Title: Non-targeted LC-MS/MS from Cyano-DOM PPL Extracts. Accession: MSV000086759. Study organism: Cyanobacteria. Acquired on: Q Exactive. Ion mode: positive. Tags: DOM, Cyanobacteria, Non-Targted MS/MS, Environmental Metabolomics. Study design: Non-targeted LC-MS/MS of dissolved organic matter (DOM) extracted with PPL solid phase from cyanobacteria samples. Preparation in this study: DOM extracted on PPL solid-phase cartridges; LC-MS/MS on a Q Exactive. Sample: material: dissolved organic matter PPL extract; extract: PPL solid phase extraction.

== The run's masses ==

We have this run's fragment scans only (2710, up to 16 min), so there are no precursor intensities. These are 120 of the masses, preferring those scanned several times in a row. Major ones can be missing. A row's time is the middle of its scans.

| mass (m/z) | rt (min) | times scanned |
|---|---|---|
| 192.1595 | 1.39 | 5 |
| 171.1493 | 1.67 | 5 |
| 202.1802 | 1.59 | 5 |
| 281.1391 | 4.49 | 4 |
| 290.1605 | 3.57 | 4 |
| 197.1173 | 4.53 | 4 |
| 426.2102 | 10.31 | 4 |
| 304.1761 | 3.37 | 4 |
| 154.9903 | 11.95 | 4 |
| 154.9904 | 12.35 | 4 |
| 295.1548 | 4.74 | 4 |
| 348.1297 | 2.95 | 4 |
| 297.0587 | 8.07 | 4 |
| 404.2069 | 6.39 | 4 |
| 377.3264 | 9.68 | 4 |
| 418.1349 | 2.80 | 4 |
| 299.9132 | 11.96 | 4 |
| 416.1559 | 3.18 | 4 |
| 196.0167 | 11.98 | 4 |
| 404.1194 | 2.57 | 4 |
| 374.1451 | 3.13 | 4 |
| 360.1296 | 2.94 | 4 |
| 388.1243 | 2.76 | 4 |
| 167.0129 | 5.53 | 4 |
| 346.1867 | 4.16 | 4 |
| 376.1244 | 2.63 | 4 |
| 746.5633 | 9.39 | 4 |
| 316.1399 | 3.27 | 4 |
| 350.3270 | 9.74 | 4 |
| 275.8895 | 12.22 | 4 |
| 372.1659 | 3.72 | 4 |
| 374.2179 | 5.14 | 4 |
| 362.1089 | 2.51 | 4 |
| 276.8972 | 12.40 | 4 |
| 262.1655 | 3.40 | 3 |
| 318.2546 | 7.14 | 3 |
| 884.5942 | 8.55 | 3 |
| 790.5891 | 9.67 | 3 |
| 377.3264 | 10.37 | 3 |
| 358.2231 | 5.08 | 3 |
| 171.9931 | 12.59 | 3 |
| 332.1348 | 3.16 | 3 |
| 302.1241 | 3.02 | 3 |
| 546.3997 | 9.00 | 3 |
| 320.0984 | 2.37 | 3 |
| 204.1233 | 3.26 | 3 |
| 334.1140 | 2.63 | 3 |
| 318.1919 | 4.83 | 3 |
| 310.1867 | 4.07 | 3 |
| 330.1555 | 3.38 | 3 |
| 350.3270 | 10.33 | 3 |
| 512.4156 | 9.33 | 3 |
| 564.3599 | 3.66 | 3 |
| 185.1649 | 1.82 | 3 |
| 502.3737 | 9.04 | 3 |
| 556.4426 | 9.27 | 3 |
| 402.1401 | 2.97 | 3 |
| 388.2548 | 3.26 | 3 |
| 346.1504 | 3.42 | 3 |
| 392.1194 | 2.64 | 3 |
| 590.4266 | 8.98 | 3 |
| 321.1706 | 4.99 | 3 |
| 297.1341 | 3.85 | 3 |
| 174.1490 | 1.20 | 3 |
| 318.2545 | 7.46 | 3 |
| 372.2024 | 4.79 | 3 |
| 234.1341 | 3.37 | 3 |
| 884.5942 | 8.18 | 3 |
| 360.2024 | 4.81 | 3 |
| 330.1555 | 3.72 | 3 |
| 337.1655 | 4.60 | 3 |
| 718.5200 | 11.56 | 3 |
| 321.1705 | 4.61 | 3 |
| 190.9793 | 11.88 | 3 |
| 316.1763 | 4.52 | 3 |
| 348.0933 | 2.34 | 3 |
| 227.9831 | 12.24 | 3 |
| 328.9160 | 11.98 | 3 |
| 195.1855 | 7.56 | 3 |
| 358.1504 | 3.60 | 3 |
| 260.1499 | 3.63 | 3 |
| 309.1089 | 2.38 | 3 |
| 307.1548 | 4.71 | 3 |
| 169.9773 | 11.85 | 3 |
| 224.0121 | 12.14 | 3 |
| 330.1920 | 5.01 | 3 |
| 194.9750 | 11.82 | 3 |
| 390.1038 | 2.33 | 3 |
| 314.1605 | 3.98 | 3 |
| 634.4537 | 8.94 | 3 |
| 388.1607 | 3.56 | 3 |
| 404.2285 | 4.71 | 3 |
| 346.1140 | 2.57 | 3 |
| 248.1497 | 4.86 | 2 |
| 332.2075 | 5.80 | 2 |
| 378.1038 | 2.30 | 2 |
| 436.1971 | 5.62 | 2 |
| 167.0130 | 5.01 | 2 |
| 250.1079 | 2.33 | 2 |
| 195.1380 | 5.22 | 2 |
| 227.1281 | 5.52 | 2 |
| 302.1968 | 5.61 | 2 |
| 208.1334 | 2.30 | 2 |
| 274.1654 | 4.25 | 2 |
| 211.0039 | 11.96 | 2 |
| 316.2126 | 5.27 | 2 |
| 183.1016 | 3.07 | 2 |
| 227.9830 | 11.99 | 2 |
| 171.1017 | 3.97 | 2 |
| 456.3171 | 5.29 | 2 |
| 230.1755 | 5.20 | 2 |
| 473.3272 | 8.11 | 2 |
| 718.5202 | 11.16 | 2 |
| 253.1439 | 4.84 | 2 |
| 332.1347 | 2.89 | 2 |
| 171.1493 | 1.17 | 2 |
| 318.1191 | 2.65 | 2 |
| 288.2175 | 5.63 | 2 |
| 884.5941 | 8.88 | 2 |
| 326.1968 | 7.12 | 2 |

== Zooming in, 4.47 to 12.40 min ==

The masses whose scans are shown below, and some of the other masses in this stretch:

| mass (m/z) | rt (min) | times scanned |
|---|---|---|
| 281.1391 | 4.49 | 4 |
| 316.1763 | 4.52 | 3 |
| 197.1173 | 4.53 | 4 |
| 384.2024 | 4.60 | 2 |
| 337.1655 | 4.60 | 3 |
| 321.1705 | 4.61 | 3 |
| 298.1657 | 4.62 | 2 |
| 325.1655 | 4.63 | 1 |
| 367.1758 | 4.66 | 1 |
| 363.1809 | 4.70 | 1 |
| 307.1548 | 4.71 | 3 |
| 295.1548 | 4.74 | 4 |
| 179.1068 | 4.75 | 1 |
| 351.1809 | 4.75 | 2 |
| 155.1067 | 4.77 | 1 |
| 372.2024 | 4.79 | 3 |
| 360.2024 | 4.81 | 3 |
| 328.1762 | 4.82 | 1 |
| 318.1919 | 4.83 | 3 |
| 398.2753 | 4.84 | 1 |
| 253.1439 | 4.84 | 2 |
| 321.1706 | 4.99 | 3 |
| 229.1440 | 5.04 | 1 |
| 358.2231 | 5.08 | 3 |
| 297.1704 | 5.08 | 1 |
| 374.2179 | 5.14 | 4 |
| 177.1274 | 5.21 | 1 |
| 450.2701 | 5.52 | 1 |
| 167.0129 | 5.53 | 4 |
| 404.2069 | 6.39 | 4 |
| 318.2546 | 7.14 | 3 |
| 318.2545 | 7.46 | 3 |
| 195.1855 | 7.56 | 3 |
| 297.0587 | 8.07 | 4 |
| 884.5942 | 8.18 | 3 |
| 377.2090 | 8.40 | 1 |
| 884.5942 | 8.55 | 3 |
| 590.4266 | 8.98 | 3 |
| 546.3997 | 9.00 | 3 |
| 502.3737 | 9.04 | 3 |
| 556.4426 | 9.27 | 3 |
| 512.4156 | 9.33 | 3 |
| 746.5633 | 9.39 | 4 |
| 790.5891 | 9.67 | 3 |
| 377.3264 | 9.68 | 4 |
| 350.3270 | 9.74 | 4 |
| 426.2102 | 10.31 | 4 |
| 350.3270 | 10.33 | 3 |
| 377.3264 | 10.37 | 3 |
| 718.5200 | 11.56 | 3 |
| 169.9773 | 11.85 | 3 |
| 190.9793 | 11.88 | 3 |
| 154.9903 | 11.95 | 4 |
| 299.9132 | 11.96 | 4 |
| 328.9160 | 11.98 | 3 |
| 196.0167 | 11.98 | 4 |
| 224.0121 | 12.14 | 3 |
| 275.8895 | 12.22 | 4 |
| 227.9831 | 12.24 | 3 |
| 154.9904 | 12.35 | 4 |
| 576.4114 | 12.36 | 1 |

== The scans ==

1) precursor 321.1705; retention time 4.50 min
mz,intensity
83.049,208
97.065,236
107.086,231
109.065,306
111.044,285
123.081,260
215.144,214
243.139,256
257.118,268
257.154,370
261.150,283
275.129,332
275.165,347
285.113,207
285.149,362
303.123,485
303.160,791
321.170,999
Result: Ion formula C18H25O5+; adduct and structure open. Estimated probability 1.00.
Peaks: 83.049 C5H7O+ | 97.065 C6H9O+ | 107.086 C8H11+ | 109.065 C7H9O+ | 111.044 C6H7O2+ | 123.081 C8H11O+ (loss of C10H14O4) | 215.144 C15H19O+ (loss of C3H6O4) | 243.139 C16H19O2+ (loss of C2H6O3) | 257.118 C16H17O3+ | 257.154 C17H21O2+ (loss of CH2O2 + H2O) | 261.150 C16H21O3+ (loss of C2H4O2) | 275.129 C16H19O4+ (loss of C2H6O) | 275.165 C17H23O3+ (loss of CH2O2) | 285.149 C18H21O3+ (loss of 2 H2O) | 303.160 C18H23O4+ (loss of H2O) | 321.170 C18H25O5+ precursor

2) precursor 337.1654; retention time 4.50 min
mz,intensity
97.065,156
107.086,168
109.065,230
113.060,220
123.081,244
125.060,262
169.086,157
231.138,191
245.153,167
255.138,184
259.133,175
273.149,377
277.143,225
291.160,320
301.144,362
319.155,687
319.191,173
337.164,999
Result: Ion formula C18H25O6+; adduct and structure open. Estimated probability 0.99.
Peaks: 97.065 C6H9O+ | 107.086 C8H11+ | 109.065 C7H9O+ | 113.060 C6H9O2+ | 123.081 C8H11O+ | 125.060 C7H9O2+ | 169.086 C9H13O3+ (loss of C9H12O3) | 231.138 C15H19O2+ (loss of C3H6O4) | 245.153 C16H21O2+ (loss of C2H4O4) | 255.138 C17H19O2+ | 259.133 C16H19O3+ (loss of C2H6O3) | 273.149 C17H21O3+ (loss of CH2O2 + H2O) | 277.143 C16H21O4+ (loss of C2H4O2) | 291.160 C17H23O4+ (loss of CH2O2) | 301.144 C18H21O4+ (loss of 2 H2O) | 319.155 C18H23O5+ (loss of H2O) | 337.164 C18H25O6+ precursor

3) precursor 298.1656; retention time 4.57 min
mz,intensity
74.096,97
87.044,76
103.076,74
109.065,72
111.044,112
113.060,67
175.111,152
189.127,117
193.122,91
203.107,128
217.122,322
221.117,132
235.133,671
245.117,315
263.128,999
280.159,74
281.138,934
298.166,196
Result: Ion formula C15H24NO5+; adduct and structure open. Estimated probability 1.00.
Peaks: 87.044 C4H7O2+ | 103.076 C5H11O2+ (loss of C10H13NO3) | 109.065 C7H9O+ (loss of C8H15NO4) | 111.044 C6H7O2+ (loss of C9H17NO3) | 113.060 C6H9O2+ (loss of C9H15NO3) | 175.111 C12H15O+ (loss of C3H9NO4) | 189.127 C13H17O+ (loss of C2H7NO4) | 193.122 C12H17O2+ (loss of C3H7NO3) | 203.107 C13H15O2+ | 217.122 C14H17O2+ | 221.117 C13H17O3+ (loss of C2H7NO2) | 235.133 C14H19O3+ (loss of CH5NO2) | 245.117 C15H17O3+ (loss of 2 H2O + NH3) | 263.128 C15H19O4+ (loss of H2O + NH3) | 281.138 C15H21O5+ (loss of NH3) | 298.166 C15H24NO5+ precursor

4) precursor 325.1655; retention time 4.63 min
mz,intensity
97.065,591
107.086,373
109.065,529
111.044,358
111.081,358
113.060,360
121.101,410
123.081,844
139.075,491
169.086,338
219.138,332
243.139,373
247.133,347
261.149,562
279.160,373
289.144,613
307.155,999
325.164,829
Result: The ion is best explained as C17H25O6+.
Peaks: 97.065 C6H9O+ | 107.086 C8H11+ | 109.065 C7H9O+ | 111.044 C6H7O2+ | 111.081 C7H11O+ | 113.060 C6H9O2+ | 121.101 C9H13+ | 123.081 C8H11O+ | 139.075 C8H11O2+ (loss of C9H14O4) | 169.086 C9H13O3+ (loss of C8H12O3) | 219.138 C14H19O2+ (loss of C3H6O4) | 243.139 C16H19O2+ | 247.133 C15H19O3+ (loss of C2H6O3) | 261.149 C16H21O3+ (loss of CH2O2 + H2O) | 279.160 C16H23O4+ (loss of CH2O2) | 289.144 C17H21O4+ (loss of 2 H2O) | 307.155 C17H23O5+ (loss of H2O) | 325.164 C17H25O6+ precursor

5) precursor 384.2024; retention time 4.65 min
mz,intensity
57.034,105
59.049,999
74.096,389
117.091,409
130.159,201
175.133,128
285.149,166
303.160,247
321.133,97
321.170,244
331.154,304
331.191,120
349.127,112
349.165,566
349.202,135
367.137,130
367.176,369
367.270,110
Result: Ion formula C19H30NO7+; adduct and structure open. Estimated probability 0.99.
Peaks: 57.034 C3H5O+ | 59.049 C3H7O+ | 117.091 C6H13O2+ | 175.133 C9H19O3+ | 285.149 C18H21O3+ | 303.160 C18H23O4+ | 321.133 C17H21O6+ | 321.170 C18H25O5+ (loss of CH5NO2) | 331.154 C19H23O5+ (loss of 2 H2O + NH3) | 349.165 C19H25O6+ (loss of H2O + NH3) | 367.176 C19H27O7+ (loss of NH3)

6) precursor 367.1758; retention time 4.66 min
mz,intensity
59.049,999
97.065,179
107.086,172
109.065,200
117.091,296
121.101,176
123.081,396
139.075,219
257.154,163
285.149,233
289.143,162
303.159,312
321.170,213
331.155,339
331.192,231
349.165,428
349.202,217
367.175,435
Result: C19H27O7+; most likely C19H26O7 as [M+H]+. No structure assigned. Estimated probability 0.92.
Peaks: 59.049 C3H7O+ | 97.065 C6H9O+ | 107.086 C8H11+ | 109.065 C7H9O+ | 117.091 C6H13O2+ | 121.101 C9H13+ | 123.081 C8H11O+ | 139.075 C8H11O2+ | 257.154 C17H21O2+ (loss of C2H6O5) | 285.149 C18H21O3+ | 289.143 C17H21O4+ (loss of C2H6O3) | 303.159 C18H23O4+ (loss of CH2O2 + H2O) | 321.170 C18H25O5+ (loss of CH2O2) | 331.155 C19H23O5+ (loss of 2 H2O) | 349.165 C19H25O6+ (loss of H2O) | 367.175 C19H27O7+ precursor
Structure candidates for C19H26O7 [M+H]+, most likely first: CC1CC2OC(=O)C3(C)C2C(CC2(C)OC1=CC2=O)OC3(O)C(C)(C)O (in silico) 6% | CC1=C2C(=O)C(O)C3(C)C4C(=O)OC(C4C)C(O)C3C2(C)C(O)C(O)C1 6% | Longilactone, CC1=CC(=O)C(O)C2(C)C1C(O)C1OC(=O)C3C(C)C(O)C(O)C2C13C 5% | CC1C2=CC(=O)C(C)(CC3OC(O)(C(C)C)C4(C)C(=O)OC(C1O)C34)O2 3% | something else 80%

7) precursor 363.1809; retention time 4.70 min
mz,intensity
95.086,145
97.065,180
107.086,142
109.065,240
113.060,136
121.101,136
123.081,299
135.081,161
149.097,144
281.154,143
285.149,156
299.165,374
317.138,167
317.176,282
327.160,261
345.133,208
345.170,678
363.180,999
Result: Ion formula C20H27O6+; adduct and structure open. Estimated probability 1.00.
Peaks: 95.086 C7H11+ | 97.065 C6H9O+ | 107.086 C8H11+ | 109.065 C7H9O+ | 113.060 C6H9O2+ | 121.101 C9H13+ | 123.081 C8H11O+ | 135.081 C9H11O+ | 149.097 C10H13O+ | 281.154 C19H21O2+ | 285.149 C18H21O3+ (loss of C2H6O3) | 299.165 C19H23O3+ (loss of CH2O2 + H2O) | 317.138 C18H21O5+ (loss of C2H6O) | 317.176 C19H25O4+ (loss of CH2O2) | 327.160 C20H23O4+ (loss of 2 H2O) | 345.170 C20H25O5+ (loss of H2O) | 363.180 C20H27O6+ precursor

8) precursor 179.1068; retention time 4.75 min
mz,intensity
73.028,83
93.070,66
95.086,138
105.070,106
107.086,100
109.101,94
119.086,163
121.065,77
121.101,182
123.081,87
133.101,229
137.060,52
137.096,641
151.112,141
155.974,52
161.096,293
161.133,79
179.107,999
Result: Ion formula C11H15O2+; adduct and structure open. Estimated probability 1.00. Class: Organooxygen compounds.
Peaks: 73.028 C3H5O2+ (loss of C8H10) | 93.070 C7H9+ (loss of C4H6O2) | 95.086 C7H11+ (loss of C4H4O2) | 105.070 C8H9+ (loss of C3H6O2) | 107.086 C8H11+ (loss of C3H4O2) | 109.101 C8H13+ (loss of C3H2O2) | 119.086 C9H11+ (loss of C2H4O2) | 121.065 C8H9O+ (loss of C3H6O) | 121.101 C9H13+ (loss of C2H2O2) | 123.081 C8H11O+ (loss of C3H4O) | 133.101 C10H13+ (loss of CH2O2) | 137.060 C8H9O2+ (loss of C3H6) | 137.096 C9H13O+ (loss of C2H2O) | 151.112 C10H15O+ (loss of CO) | 161.096 C11H13O+ (loss of H2O) | 179.107 C11H15O2+ precursor

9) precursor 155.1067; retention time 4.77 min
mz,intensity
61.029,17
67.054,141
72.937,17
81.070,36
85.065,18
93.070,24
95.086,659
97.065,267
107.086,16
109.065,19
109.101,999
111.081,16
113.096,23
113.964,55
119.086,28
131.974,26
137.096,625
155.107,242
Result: Ion formula C9H15O2+; adduct and structure open. Estimated probability 1.00.
Peaks: 67.054 C5H7+ (loss of C4H8O2) | 95.086 C7H11+ (loss of C2H4O2) | 97.065 C6H9O+ (loss of C3H6O) | 109.101 C8H13+ (loss of CH2O2) | 137.096 C9H13O+ (loss of H2O) | 155.107 C9H15O2+ precursor

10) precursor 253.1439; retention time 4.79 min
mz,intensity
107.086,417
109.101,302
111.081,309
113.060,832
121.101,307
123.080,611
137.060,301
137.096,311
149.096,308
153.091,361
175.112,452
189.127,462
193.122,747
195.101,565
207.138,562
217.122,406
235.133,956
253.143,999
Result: Level 3: related to the [M+H-H2O]+ ion of artemisinin, CC1CCC2C(C)C(=O)OC3OC4(C)CCC1C32OO4, with -C (-12.0000 Da). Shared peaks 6, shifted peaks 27. Ion formula C14H21O4+. The scaffold is a hypothesis.
Peaks: 107.086 C8H11+ (loss of C6H10O4) | 109.101 C8H13+ (loss of C6H8O4) | 111.081 C7H11O+ (loss of C7H10O3) | 113.060 C6H9O2+ (loss of C8H12O2) | 121.101 C9H13+ (loss of C5H8O4) | 123.080 C8H11O+ (loss of C6H10O3) | 137.096 C9H13O+ (loss of C5H8O3) | 149.096 C10H13O+ (loss of C4H8O3) | 153.091 C9H13O2+ (loss of C5H8O2) | 175.112 C12H15O+ (loss of C2H6O3) | 189.127 C13H17O+ (loss of CH2O2 + H2O) | 193.122 C12H17O2+ (loss of C2H4O2) | 195.101 C11H15O3+ (loss of C3H6O) | 207.138 C13H19O2+ (loss of CH2O2) | 217.122 C14H17O2+ (loss of 2 H2O) | 235.133 C14H19O3+ (loss of H2O) | 253.143 C14H21O4+ precursor

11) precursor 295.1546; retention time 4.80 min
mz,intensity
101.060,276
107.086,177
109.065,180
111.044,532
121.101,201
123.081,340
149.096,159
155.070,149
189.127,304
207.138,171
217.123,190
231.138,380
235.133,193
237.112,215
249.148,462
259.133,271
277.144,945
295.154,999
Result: Ion formula probably C16H23O5+. Estimated probability 0.89.
Peaks: 101.060 C5H9O2+ (loss of C11H14O3) | 107.086 C8H11+ (loss of C8H12O5) | 109.065 C7H9O+ (loss of C9H14O4) | 111.044 C6H7O2+ (loss of C10H16O3) | 121.101 C9H13+ (loss of C7H10O5) | 123.081 C8H11O+ (loss of C8H12O4) | 149.096 C10H13O+ (loss of C6H10O4) | 155.070 C8H11O3+ (loss of C8H12O2) | 189.127 C13H17O+ (loss of C3H6O4) | 207.138 C13H19O2+ (loss of C3H4O3) | 217.123 C14H17O2+ (loss of C2H6O3) | 231.138 C15H19O2+ (loss of CH2O2 + H2O) | 235.133 C14H19O3+ (loss of C2H4O2) | 237.112 C13H17O4+ (loss of C3H6O) | 249.148 C15H21O3+ (loss of CH2O2) | 259.133 C16H19O3+ (loss of 2 H2O) | 277.144 C16H21O4+ (loss of H2O) | 295.154 C16H23O5+ precursor

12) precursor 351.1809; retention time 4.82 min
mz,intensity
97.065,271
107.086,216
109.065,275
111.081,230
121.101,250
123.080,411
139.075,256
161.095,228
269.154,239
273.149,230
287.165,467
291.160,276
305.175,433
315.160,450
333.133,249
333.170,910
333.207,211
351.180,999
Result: Ion formula C19H27O6+; adduct and structure open. Estimated probability 0.99.
Peaks: 97.065 C6H9O+ | 107.086 C8H11+ | 109.065 C7H9O+ | 111.081 C7H11O+ | 121.101 C9H13+ | 123.080 C8H11O+ | 139.075 C8H11O2+ | 161.095 C11H13O+ (loss of C8H14O5) | 269.154 C18H21O2+ | 273.149 C17H21O3+ (loss of C2H6O3) | 287.165 C18H23O3+ (loss of CH2O2 + H2O) | 291.160 C17H23O4+ (loss of C2H4O2) | 305.175 C18H25O4+ (loss of CH2O2) | 315.160 C19H23O4+ (loss of 2 H2O) | 333.170 C19H25O5+ (loss of H2O) | 351.180 C19H27O6+ precursor

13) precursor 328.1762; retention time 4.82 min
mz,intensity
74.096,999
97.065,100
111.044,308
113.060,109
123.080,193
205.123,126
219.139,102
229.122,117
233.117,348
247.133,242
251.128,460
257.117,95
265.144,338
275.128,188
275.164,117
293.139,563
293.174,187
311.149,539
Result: Ion formula C16H26NO6+; adduct and structure open. Estimated probability 1.00.
Peaks: 97.065 C6H9O+ | 111.044 C6H7O2+ | 113.060 C6H9O2+ | 123.080 C8H11O+ | 205.123 C13H17O2+ (loss of C3H9NO4) | 219.139 C14H19O2+ (loss of C2H7NO4) | 229.122 C15H17O2+ | 233.117 C14H17O3+ | 247.133 C15H19O3+ | 251.128 C14H19O4+ (loss of C2H7NO2) | 257.117 C16H17O3+ | 265.144 C15H21O4+ (loss of CH5NO2) | 275.128 C16H19O4+ (loss of 2 H2O + NH3) | 293.139 C16H21O5+ (loss of H2O + NH3) | 311.149 C16H23O6+ (loss of NH3)

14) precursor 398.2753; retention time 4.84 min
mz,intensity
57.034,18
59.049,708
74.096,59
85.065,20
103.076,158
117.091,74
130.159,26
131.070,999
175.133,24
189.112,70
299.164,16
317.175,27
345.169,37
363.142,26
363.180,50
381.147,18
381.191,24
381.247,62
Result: C18H40NO8+; most likely C18H36O8 as [M+NH4]+. No structure assigned. Estimated probability 0.98. Class: Organooxygen compounds.
Peaks: 59.049 C3H7O+ | 103.076 C5H11O2+ | 117.091 C6H13O2+ | 131.070 C6H11O3+ | 189.112 C9H17O4+ | 381.247 C18H37O8+ (loss of NH3)
Structure candidates for C18H36O8 [M+NH4]+, most likely first: CC(O)COC(C)COC(C)COC(C)COC(C)COC(C)C(=O)O (in silico) 20% | CC(O)COC(C)COC(C)COC(C)C(=O)OC(C)COC(C)CO 3% | something else 77%

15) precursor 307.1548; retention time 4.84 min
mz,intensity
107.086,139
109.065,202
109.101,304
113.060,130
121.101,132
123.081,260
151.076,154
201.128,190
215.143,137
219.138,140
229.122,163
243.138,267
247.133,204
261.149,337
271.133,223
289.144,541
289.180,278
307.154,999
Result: Ion formula C17H23O5+; adduct and structure open. Estimated probability 1.00.
Peaks: 107.086 C8H11+ | 109.065 C7H9O+ (loss of C10H14O4) | 109.101 C8H13+ (loss of C9H10O5) | 113.060 C6H9O2+ (loss of C11H14O3) | 121.101 C9H13+ (loss of C8H10O5) | 123.081 C8H11O+ (loss of C9H12O4) | 151.076 C9H11O2+ (loss of C8H12O3) | 201.128 C14H17O+ (loss of C3H6O4) | 215.143 C15H19O+ (loss of C2H4O4) | 219.138 C14H19O2+ (loss of C3H4O3) | 229.122 C15H17O2+ (loss of C2H6O3) | 243.138 C16H19O2+ (loss of CH2O2 + H2O) | 247.133 C15H19O3+ (loss of C2H4O2) | 261.149 C16H21O3+ (loss of CH2O2) | 271.133 C17H19O3+ (loss of 2 H2O) | 289.144 C17H21O4+ (loss of H2O) | 307.154 C17H23O5+ precursor

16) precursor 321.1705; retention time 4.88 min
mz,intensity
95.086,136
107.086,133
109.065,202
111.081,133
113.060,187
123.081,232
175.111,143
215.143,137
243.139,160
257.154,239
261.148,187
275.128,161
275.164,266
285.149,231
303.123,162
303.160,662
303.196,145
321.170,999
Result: Ion formula C18H25O5+; adduct and structure open. Estimated probability 0.98.
Peaks: 95.086 C7H11+ | 107.086 C8H11+ | 109.065 C7H9O+ | 111.081 C7H11O+ | 113.060 C6H9O2+ | 123.081 C8H11O+ (loss of C10H14O4) | 175.111 C12H15O+ (loss of C6H10O4) | 215.143 C15H19O+ (loss of C3H6O4) | 243.139 C16H19O2+ (loss of C2H6O3) | 257.154 C17H21O2+ (loss of CH2O2 + H2O) | 261.148 C16H21O3+ (loss of C2H4O2) | 275.128 C16H19O4+ (loss of C2H6O) | 275.164 C17H23O3+ (loss of CH2O2) | 285.149 C18H21O3+ (loss of 2 H2O) | 303.160 C18H23O4+ (loss of H2O) | 321.170 C18H25O5+ precursor

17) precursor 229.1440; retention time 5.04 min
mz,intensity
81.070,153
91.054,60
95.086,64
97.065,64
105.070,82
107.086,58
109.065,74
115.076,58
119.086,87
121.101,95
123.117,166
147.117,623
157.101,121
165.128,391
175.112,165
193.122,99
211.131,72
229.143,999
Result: Tentative: FA 12:2;O2 (C12H20O4, [M+H]+). Belongs to fatty acid.
Peaks: 81.070 C6H9+ (loss of C6H12O4) | 91.054 C7H7+ | 95.086 C7H11+ (loss of C5H10O4) | 97.065 C6H9O+ (loss of C6H12O3) | 105.070 C8H9+ | 107.086 C8H11+ (loss of C4H10O4) | 109.065 C7H9O+ (loss of C5H12O3) | 119.086 C9H11+ | 121.101 C9H13+ (loss of C3H8O4) | 123.117 C9H15+ (loss of C3H6O4) | 147.117 C11H15+ | 157.101 C12H13+ | 165.128 C11H17O+ (loss of CH2O2 + H2O) | 175.112 C12H15O+ (loss of 3 H2O) | 193.122 C12H17O2+ (loss of 2 H2O) | 229.143 C12H21O4+ precursor

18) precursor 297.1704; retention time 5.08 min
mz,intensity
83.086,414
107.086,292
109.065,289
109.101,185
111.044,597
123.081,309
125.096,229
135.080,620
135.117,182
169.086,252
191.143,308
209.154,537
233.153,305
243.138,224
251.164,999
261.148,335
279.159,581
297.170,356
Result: Ion formula C16H25O5+; adduct and structure open. Estimated probability 0.99.
Peaks: 83.086 C6H11+ | 107.086 C8H11+ (loss of C8H14O5) | 109.065 C7H9O+ (loss of C9H16O4) | 109.101 C8H13+ (loss of C8H12O5) | 111.044 C6H7O2+ (loss of C10H18O3) | 123.081 C8H11O+ (loss of C8H14O4) | 125.096 C8H13O+ (loss of C8H12O4) | 135.080 C9H11O+ (loss of C7H14O4) | 135.117 C10H15+ (loss of C6H10O5) | 169.086 C9H13O3+ (loss of C7H12O2) | 191.143 C13H19O+ (loss of C3H6O4) | 209.154 C13H21O2+ (loss of C3H4O3) | 233.153 C15H21O2+ (loss of CH2O2 + H2O) | 243.138 C16H19O2+ (loss of 3 H2O) | 251.164 C15H23O3+ (loss of CH2O2) | 261.148 C16H21O3+ (loss of 2 H2O) | 279.159 C16H23O4+ (loss of H2O) | 297.170 C16H25O5+ precursor

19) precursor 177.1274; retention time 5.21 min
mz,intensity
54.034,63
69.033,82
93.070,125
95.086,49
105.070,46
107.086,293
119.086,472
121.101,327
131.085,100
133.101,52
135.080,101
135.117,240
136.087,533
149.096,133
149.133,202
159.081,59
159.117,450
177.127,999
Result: Ion formula C12H17O+; adduct and structure open. Estimated probability 1.00.
Peaks: 69.033 C4H5O+ (loss of C8H12) | 93.070 C7H9+ (loss of C5H8O) | 95.086 C7H11+ (loss of C5H6O) | 105.070 C8H9+ (loss of C4H8O) | 107.086 C8H11+ (loss of C4H6O) | 119.086 C9H11+ (loss of C3H6O) | 121.101 C9H13+ (loss of C3H4O) | 131.085 C10H11+ (loss of C2H6O) | 133.101 C10H13+ (loss of C2H4O) | 135.080 C9H11O+ (loss of C3H6) | 135.117 C10H15+ (loss of C2H2O) | 149.096 C10H13O+ (loss of C2H4) | 149.133 C11H17+ (loss of CO) | 159.117 C12H15+ (loss of H2O) | 177.127 C12H17O+ precursor

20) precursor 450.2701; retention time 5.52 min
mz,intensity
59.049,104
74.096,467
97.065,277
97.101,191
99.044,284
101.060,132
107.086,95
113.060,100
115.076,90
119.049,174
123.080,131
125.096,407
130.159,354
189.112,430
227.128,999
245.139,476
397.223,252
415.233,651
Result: Ion formula probably C21H40NO9+. Estimated probability 0.81.
Peaks: 59.049 C3H7O+ | 97.065 C6H9O+ | 97.101 C7H13+ | 99.044 C5H7O2+ | 101.060 C5H9O2+ | 107.086 C8H11+ | 113.060 C6H9O2+ | 115.076 C6H11O2+ | 119.049 C8H7O+ | 123.080 C8H11O+ | 125.096 C8H13O+ | 189.112 C9H17O4+ | 227.128 C12H19O4+ | 245.139 C12H21O5+ | 397.223 C21H33O7+ (loss of 2 H2O + NH3) | 415.233 C21H35O8+ (loss of H2O + NH3)

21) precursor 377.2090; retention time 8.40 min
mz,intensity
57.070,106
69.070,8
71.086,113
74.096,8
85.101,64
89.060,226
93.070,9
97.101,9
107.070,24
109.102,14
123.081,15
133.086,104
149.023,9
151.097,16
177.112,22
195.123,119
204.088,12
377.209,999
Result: Tentatively CC(C)(C)CC(C)(C)c1ccc(OCCOCCOCCO)cc1 (C20H34O4, [M+K]+). This ion alone may not settle the call. Estimated probability 0.63.
Peaks: 57.070 C4H9+ | 71.086 C5H11+ | 85.101 C6H13+ | 107.070 C4H11O3+ | 109.102 C8H13+ | 123.081 C8H11O+ | 151.097 C6H15O4+ | 377.209 C20H34KO4+ precursor

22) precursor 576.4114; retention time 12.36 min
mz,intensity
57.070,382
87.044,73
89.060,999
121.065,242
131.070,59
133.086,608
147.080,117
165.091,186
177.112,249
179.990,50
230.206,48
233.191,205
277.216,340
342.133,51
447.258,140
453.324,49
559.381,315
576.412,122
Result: Tentatively Anapoe-X-114, CC(C)(C)CC(C)(C)c1ccc(OCCOCCOCCOCCOCCOCCOCCOCCO)cc1 (C30H54O9, [M+NH4]+). Estimated probability 0.53.
Peaks: 57.070 C4H9+ | 87.044 C4H7O2+ | 89.060 C4H9O2+ | 121.065 C8H9O+ | 131.070 C6H11O3+ | 133.086 C6H13O3+ | 147.080 C10H11O+ | 165.091 C10H13O2+ | 177.112 C8H17O4+ | 233.191 C16H25O+ | 277.216 C18H29O2+ | 447.258 C22H39O9+ (loss of C8H19N) | 559.381 C30H55O9+ (loss of NH3) | 576.412 C30H58NO9+ precursor
Structure candidates for C30H54O9 [M+NH4]+, most likely first: Anapoe-X-114, CC(C)(C)CC(C)(C)c1ccc(OCCOCCOCCOCCOCCOCCOCCOCCO)cc1 53% | CCCCCCCCc1ccc(OCCOCCOCCOCCOCCOCCOCCOCCO)cc1 11% | something else 36%

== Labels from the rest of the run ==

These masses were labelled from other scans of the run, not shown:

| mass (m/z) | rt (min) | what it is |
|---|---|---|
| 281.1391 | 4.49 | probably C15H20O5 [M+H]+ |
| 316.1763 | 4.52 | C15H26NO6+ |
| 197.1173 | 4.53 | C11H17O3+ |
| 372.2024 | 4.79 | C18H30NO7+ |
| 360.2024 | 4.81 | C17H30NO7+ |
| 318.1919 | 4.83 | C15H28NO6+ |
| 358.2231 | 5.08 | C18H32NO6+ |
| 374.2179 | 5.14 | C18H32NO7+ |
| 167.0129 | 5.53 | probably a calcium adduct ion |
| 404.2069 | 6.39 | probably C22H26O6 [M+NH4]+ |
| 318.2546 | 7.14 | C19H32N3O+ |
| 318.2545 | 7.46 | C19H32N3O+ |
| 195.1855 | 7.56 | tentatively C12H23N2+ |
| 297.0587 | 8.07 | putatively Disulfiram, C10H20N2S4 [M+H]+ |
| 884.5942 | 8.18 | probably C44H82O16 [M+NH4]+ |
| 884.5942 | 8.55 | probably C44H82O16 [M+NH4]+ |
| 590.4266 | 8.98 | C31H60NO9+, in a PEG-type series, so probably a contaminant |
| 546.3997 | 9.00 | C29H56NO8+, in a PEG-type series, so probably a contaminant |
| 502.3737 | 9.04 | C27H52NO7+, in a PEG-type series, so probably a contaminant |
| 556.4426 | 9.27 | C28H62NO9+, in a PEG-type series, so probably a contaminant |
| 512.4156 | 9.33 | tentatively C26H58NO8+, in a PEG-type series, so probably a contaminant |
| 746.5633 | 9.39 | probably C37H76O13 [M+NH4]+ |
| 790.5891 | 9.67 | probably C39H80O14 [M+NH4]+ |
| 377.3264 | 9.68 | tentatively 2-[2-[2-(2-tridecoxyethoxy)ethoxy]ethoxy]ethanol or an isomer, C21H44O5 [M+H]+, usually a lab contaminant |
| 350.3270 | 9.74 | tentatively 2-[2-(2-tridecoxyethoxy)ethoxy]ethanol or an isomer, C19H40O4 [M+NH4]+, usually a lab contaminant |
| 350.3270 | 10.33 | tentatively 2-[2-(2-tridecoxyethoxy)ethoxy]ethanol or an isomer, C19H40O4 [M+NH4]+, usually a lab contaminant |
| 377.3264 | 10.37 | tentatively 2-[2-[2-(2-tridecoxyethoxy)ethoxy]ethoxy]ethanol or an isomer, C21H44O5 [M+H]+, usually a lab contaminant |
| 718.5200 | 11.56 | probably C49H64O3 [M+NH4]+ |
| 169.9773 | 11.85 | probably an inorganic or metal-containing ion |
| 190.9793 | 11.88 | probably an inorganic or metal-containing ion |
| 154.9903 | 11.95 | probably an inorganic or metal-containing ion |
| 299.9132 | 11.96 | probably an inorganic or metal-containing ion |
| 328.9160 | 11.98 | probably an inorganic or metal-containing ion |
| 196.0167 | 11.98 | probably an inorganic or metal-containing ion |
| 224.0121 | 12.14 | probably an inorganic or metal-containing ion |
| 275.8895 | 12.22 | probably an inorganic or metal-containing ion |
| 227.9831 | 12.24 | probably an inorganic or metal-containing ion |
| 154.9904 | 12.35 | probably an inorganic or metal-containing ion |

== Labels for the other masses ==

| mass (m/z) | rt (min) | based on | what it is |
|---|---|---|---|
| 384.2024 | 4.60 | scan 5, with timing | probably [M+NH4]+ of the molecule that gives 367.1758 (C19H26O7) |
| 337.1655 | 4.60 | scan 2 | C18H25O6+ |
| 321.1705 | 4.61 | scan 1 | C18H25O5+ |
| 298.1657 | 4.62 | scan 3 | C15H24NO5+ |
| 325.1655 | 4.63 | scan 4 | C17H25O6+ |
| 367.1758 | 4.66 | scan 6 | probably C19H26O7 [M+H]+ |
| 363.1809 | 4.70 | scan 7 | C20H27O6+ |
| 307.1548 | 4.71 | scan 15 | C17H23O5+ |
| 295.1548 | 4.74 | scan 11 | tentatively C16H23O5+ |
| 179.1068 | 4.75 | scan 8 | C11H15O2+ |
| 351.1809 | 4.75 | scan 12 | C19H27O6+ |
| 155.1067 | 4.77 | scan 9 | C9H15O2+ |
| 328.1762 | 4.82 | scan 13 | C16H26NO6+ |
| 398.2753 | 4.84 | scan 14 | probably C18H36O8 [M+NH4]+ |
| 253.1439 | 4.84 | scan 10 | C14H21O4+ |
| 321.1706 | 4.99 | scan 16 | C18H25O5+ |
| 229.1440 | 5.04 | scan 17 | tentatively FA 12:2;O2 or an isomer, C12H20O4 [M+H]+ |
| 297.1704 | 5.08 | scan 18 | C16H25O5+ |
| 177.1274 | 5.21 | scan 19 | C12H17O+ |
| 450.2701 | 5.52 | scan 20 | tentatively C21H40NO9+ |
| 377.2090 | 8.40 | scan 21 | tentatively CC(C)(C)CC(C)(C)c1ccc(OCCOCCOCCO)cc1, C20H34O4 [M+K]+, usually a lab contaminant |
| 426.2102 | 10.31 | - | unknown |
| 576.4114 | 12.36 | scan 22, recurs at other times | tentatively Anapoe-X-114, C30H54O9 [M+NH4]+, usually a lab contaminant (perhaps background, or a peak's tail) |

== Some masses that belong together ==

- At 4.66 min, 2 masses probably come from one molecule, C19H26O7: 367.1758 [M+H]+ and 384.2024 [M+NH4]+.